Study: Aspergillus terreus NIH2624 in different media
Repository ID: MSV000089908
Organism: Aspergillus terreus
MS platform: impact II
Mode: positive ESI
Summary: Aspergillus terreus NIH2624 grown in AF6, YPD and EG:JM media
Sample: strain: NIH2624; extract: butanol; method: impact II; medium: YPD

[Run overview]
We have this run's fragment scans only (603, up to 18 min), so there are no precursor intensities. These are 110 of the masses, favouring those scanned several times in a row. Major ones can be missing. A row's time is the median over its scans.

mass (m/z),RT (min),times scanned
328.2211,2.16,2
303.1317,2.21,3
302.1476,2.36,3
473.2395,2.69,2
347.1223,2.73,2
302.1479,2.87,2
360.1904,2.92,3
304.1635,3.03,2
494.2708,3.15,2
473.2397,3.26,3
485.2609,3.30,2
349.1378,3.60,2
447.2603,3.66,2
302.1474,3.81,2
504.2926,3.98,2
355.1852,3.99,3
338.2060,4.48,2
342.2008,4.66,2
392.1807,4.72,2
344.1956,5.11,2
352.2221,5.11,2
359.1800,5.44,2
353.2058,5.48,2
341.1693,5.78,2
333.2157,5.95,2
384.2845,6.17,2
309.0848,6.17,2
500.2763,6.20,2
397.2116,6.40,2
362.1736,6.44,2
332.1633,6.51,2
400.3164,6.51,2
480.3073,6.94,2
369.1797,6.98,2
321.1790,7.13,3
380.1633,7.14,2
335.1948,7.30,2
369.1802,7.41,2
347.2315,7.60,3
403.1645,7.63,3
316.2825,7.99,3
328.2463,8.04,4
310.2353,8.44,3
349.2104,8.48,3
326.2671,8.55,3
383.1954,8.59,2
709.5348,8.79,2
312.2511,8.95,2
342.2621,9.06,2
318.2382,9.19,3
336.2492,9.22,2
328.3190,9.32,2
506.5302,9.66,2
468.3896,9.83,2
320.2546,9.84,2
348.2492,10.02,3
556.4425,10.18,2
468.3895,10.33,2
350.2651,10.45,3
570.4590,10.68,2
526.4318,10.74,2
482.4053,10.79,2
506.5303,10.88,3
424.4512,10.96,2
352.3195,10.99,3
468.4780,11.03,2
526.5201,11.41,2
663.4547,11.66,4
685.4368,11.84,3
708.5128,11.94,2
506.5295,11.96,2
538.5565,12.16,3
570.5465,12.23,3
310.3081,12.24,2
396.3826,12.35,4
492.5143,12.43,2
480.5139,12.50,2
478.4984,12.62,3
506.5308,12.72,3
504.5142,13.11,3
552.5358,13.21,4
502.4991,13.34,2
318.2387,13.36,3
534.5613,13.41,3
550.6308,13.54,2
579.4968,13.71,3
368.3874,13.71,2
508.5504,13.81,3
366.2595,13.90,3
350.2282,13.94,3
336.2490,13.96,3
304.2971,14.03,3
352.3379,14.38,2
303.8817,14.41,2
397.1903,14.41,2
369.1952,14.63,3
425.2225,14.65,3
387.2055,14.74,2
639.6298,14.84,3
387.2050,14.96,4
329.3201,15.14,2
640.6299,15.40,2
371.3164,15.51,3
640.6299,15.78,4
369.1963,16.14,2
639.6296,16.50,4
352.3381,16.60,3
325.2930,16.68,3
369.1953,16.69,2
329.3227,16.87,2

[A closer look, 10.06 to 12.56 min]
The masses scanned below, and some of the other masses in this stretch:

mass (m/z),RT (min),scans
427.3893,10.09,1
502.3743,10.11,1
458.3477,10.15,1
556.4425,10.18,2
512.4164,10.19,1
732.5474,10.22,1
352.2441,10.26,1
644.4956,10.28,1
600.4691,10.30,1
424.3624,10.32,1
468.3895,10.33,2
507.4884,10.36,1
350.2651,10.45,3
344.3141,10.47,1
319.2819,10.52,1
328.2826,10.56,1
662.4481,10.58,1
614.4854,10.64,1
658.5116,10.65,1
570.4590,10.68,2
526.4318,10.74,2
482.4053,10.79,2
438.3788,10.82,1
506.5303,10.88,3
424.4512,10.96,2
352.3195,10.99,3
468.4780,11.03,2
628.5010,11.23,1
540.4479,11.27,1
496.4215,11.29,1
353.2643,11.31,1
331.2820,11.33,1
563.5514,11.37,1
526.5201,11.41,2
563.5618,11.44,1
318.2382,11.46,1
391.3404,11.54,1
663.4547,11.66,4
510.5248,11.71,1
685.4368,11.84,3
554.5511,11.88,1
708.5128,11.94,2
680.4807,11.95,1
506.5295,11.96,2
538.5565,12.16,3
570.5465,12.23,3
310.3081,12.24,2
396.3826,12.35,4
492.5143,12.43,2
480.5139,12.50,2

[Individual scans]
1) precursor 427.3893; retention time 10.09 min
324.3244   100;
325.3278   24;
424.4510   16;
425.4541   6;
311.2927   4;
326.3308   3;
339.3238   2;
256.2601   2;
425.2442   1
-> Composition C25H51N2O3+; not identified further.

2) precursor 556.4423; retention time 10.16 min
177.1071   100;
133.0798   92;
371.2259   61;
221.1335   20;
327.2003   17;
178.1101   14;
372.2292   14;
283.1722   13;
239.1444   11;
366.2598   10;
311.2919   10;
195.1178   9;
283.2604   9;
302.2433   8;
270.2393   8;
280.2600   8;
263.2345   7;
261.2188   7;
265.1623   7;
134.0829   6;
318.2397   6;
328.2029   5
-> Ion formula probably C28H62NO9+. Much of the strong signal is not assigned to this ion.

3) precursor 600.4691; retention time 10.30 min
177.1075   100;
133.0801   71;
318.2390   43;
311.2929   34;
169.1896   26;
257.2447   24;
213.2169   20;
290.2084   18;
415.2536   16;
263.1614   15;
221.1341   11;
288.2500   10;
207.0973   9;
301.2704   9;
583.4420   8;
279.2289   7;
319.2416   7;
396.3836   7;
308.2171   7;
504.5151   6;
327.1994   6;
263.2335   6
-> Fragment formulas: 583.4420 C30H63O10+, 415.2536 C18H39O10+. Ion formula probably C30H66NO10+. Much of the strong signal is not assigned to this ion.

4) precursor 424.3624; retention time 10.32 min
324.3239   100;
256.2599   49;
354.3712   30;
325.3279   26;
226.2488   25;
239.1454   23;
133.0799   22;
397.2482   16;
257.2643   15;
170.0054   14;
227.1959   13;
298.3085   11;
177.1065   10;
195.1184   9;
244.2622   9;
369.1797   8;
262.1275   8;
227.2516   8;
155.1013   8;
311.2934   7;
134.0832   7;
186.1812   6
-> Ion formula probably C22H50NO6+.

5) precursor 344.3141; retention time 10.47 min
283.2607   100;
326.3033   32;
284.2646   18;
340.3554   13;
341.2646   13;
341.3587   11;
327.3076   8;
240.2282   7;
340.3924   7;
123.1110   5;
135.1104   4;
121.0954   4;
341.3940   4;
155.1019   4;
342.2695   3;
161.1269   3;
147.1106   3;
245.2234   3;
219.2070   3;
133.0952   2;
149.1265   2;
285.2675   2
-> Composition C20H42NO3+; not identified further.

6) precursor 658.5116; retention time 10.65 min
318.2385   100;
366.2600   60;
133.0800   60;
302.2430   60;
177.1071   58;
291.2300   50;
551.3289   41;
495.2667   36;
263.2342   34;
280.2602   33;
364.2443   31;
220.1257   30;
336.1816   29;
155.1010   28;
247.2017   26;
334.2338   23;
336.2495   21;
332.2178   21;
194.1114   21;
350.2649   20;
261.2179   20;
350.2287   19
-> Ion formula probably C33H72NO11+. This spectrum alone may not be enough to confirm it.

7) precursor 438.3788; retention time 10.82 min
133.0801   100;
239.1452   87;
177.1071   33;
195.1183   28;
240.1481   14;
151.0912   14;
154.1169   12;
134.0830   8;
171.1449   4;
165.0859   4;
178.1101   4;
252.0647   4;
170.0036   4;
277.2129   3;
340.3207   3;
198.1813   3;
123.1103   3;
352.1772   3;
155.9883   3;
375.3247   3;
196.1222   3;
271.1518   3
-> Ion formula probably C23H52NO6+. A better scan would help confirm this. Much of the strong signal is not assigned to this ion.

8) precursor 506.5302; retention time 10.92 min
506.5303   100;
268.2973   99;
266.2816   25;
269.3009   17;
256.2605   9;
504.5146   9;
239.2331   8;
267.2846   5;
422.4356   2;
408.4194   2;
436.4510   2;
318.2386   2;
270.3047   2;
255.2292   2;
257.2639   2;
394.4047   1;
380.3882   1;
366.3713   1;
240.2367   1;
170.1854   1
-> Ion formula probably C34H68NO+.

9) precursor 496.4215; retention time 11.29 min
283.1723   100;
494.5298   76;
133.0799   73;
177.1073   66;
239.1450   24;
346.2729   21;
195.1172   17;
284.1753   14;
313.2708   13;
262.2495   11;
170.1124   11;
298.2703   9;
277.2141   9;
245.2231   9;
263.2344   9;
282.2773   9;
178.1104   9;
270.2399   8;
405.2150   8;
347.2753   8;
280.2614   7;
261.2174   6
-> Ion formula probably C26H58NO7+. Much of the strong signal is not assigned to this ion.

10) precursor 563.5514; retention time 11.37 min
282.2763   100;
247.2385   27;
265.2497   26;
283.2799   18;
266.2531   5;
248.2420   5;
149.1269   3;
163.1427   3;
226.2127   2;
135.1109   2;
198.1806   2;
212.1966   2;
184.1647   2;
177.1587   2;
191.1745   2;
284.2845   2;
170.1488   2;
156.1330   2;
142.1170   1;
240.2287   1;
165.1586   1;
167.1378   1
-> Composition C36H71N2O2+; not identified further.

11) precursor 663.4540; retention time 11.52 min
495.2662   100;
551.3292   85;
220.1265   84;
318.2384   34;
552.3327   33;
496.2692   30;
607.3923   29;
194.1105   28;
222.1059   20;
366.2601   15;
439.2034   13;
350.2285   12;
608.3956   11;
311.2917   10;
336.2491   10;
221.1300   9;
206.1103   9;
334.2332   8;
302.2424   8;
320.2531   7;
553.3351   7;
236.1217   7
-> Assigned product ions: 607.3923 C38H56O4P+, 551.3292 C34H48O4P+, 495.2662 C30H40O4P+, 439.2034 C26H32O4P+. Tentatively Tris(2,4-di-tert-butylphenyl)phosphate, CC(C)(C)c1ccc(OP(=O)(Oc2ccc(C(C)(C)C)cc2C(C)(C)C)Oc2ccc(C(C)(C)C)cc2C(C)(C)C)c(C(C)(C)C)c1 or a related isomer (C42H63O4P, [M+H]+).

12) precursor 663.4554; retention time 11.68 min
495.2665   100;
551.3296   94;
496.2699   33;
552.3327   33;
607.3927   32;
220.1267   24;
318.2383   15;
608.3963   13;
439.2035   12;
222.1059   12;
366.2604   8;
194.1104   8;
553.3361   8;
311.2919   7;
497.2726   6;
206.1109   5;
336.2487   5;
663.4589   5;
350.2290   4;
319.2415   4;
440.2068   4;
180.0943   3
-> [M+H]+ of C42H63O4P, probably Tris(2,4-di-tert-butylphenyl)phosphate, CC(C)(C)c1ccc(OP(=O)(Oc2ccc(C(C)(C)C)cc2C(C)(C)C)Oc2ccc(C(C)(C)C)cc2C(C)(C)C)c(C(C)(C)C)c1. (p = 0.80). Likely class: Organic phosphoric acids and derivatives.
Possible structures for C42H63O4P [M+H]+ (probability): 80% Tris(2,4-di-tert-butylphenyl)phosphate, CC(C)(C)c1ccc(OP(=O)(Oc2ccc(C(C)(C)C)cc2C(C)(C)C)Oc2ccc(C(C)(C)C)cc2C(C)(C)C)c(C(C)(C)C)c1 | 20% not listed

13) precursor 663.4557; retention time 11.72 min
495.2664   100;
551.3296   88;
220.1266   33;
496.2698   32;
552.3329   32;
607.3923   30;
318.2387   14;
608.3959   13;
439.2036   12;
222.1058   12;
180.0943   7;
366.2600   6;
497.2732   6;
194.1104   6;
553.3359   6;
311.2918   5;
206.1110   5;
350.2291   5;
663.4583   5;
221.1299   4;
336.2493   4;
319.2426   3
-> Fragment formulas: 607.3923 C38H56O4P+, 551.3296 C34H48O4P+, 495.2664 C30H40O4P+. [M+H]+ of C42H63O4P, probably Tris(2,4-di-tert-butylphenyl)phosphate, CC(C)(C)c1ccc(OP(=O)(Oc2ccc(C(C)(C)C)cc2C(C)(C)C)Oc2ccc(C(C)(C)C)cc2C(C)(C)C)c(C(C)(C)C)c1. (p = 0.80). Likely class: Organic phosphoric acids and derivatives.
Possible structures for C42H63O4P [M+H]+ (probability): 80% Tris(2,4-di-tert-butylphenyl)phosphate, CC(C)(C)c1ccc(OP(=O)(Oc2ccc(C(C)(C)C)cc2C(C)(C)C)Oc2ccc(C(C)(C)C)cc2C(C)(C)C)c(C(C)(C)C)c1 | 20% not listed

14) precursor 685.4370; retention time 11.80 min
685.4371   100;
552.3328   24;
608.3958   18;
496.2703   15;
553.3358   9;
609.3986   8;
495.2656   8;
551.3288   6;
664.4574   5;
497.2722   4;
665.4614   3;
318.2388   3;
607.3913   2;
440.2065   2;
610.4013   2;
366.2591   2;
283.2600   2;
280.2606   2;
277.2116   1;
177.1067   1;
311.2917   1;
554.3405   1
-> Peaks explained: 551.3288 C34H48O4P+, 495.2656 C30H40O4P+. C42H63NaO4P+; most likely C42H63O4P as [M+Na]+. No structure assigned. (p = 0.75)

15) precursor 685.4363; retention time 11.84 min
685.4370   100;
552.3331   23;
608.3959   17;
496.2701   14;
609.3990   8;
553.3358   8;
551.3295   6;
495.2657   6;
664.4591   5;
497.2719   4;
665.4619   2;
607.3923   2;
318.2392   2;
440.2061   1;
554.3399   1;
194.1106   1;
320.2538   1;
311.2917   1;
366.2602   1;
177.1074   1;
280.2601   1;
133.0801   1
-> Fragments: 607.3923 C38H56O4P+, 551.3295 C34H48O4P+, 495.2657 C30H40O4P+. C42H63NaO4P+; most likely C42H63O4P as [M+Na]+. No structure assigned. (p = 0.75)

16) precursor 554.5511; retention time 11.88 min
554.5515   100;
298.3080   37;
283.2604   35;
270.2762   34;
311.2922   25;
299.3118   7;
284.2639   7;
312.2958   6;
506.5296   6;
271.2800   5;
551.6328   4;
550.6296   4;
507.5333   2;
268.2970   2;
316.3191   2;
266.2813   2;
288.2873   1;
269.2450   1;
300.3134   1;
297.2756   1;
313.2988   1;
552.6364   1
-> Composition C35H72NO3+; not identified further.

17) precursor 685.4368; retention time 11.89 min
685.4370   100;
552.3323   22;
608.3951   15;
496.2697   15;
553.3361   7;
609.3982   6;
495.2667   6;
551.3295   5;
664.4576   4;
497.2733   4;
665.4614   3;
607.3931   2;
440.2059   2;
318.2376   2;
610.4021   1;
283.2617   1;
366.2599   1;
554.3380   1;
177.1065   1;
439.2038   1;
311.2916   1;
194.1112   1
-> Assigned product ions: 551.3295 C34H48O4P+, 495.2667 C30H40O4P+, 439.2038 C26H32O4P+. C42H63NaO4P+; most likely C42H63O4P as [M+Na]+. No structure assigned. (p = 0.76)

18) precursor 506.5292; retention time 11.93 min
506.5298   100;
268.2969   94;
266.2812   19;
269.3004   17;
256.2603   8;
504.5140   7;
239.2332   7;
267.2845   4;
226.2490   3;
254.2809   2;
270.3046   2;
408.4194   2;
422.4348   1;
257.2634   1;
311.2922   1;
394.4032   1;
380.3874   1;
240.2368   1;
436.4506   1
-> Ion formula probably C34H68NO+. Much of the strong signal is not assigned to this ion.

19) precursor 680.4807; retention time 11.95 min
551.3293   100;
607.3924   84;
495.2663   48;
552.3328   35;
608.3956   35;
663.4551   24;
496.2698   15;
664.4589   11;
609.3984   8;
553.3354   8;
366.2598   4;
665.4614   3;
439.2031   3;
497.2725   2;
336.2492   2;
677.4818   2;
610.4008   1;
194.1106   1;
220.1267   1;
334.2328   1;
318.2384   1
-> [M+NH4]+ of C42H63O4P, probably Tris(2,4-di-tert-butylphenyl)phosphate, CC(C)(C)c1ccc(OP(=O)(Oc2ccc(C(C)(C)C)cc2C(C)(C)C)Oc2ccc(C(C)(C)C)cc2C(C)(C)C)c(C(C)(C)C)c1. (p = 0.80). Likely class: Organic phosphoric acids and derivatives.
Possible structures for C42H63O4P [M+NH4]+ (probability): 80% Tris(2,4-di-tert-butylphenyl)phosphate, CC(C)(C)c1ccc(OP(=O)(Oc2ccc(C(C)(C)C)cc2C(C)(C)C)Oc2ccc(C(C)(C)C)cc2C(C)(C)C)c(C(C)(C)C)c1 | 20% not listed

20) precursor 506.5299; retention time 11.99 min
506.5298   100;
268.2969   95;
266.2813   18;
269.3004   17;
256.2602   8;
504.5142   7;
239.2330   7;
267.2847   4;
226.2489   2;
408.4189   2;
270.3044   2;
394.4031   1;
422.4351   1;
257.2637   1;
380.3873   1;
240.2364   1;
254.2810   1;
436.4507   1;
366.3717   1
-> Ion formula probably C34H68NO+. Much of the strong signal is not assigned to this ion.

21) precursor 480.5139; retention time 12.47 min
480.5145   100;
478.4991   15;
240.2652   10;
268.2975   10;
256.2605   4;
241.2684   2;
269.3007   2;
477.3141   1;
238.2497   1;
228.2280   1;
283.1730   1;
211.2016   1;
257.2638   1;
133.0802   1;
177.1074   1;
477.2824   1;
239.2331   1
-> Ion formula probably C32H66NO+.

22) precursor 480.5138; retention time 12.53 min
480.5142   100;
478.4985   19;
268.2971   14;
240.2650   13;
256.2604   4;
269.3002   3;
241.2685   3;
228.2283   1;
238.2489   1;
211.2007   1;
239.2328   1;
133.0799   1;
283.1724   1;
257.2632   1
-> Ion formula probably C32H66NO+.

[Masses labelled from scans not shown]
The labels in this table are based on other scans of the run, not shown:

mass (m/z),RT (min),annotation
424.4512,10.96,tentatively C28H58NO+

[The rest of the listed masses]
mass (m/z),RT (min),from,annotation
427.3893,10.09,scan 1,probably C25H51N2O3+
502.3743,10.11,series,"likely a PEG-type polymer or detergent, one of a series 44.026 Da apart in neutral mass"
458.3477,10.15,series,"likely a PEG-type polymer or detergent, one of a series 44.026 Da apart in neutral mass"
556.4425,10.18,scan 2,"tentatively C28H62NO9+ (the spectrum may be mixed), in a PEG-type series, so probably a contaminant"
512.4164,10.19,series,"likely a PEG-type polymer or detergent, one of a series 44.026 Da apart in neutral mass"
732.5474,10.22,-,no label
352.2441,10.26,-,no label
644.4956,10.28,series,"likely a PEG-type polymer or detergent, one of a series 44.026 Da apart in neutral mass"
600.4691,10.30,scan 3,"tentatively C30H66NO10+ (the spectrum may be mixed), in a PEG-type series, so probably a contaminant"
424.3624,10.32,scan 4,"tentatively C22H50NO6+, in a PEG-type series, so probably a contaminant"
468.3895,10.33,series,"likely a PEG-type polymer or detergent, one of a series 44.026 Da apart in neutral mass"
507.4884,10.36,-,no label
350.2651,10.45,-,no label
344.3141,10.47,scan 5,probably C20H42NO3+
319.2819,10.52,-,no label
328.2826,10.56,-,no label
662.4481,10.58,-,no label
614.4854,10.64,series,"likely a PEG-type polymer or detergent, one of a series 44.026 Da apart in neutral mass"
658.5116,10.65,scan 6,"tentatively C33H72NO11+, in a PEG-type series, so probably a contaminant"
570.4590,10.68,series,"likely a PEG-type polymer or detergent, one of a series 44.026 Da apart in neutral mass"
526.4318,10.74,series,"likely a PEG-type polymer or detergent, one of a series 44.026 Da apart in neutral mass"
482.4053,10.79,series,"likely a PEG-type polymer or detergent, one of a series 44.026 Da apart in neutral mass"
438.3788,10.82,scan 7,"tentatively C23H52NO6+ (the spectrum may be mixed), in a PEG-type series, so probably a contaminant"
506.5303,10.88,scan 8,tentatively C34H68NO+
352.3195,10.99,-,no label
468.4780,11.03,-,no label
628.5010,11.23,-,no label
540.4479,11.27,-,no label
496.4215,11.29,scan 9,tentatively C26H58NO7+ (the spectrum may be mixed)
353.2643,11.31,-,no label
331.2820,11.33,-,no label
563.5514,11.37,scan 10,probably C36H71N2O2+
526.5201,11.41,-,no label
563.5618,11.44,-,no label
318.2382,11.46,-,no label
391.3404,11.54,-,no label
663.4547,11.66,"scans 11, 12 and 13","likely Tris(2,4-di-tert-butylphenyl)phosphate, C42H63O4P [M+H]+, usually a lab contaminant"
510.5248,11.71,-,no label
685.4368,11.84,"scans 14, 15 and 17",probably C42H63O4P [M+Na]+
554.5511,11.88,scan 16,probably C35H72NO3+
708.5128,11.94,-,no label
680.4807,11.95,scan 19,"likely Tris(2,4-di-tert-butylphenyl)phosphate, C42H63O4P [M+NH4]+, usually a lab contaminant"
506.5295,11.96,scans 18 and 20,tentatively C34H68NO+ (the spectrum may be mixed)
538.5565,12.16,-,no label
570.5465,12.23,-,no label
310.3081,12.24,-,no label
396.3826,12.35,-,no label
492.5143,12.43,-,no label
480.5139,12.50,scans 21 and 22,tentatively C32H66NO+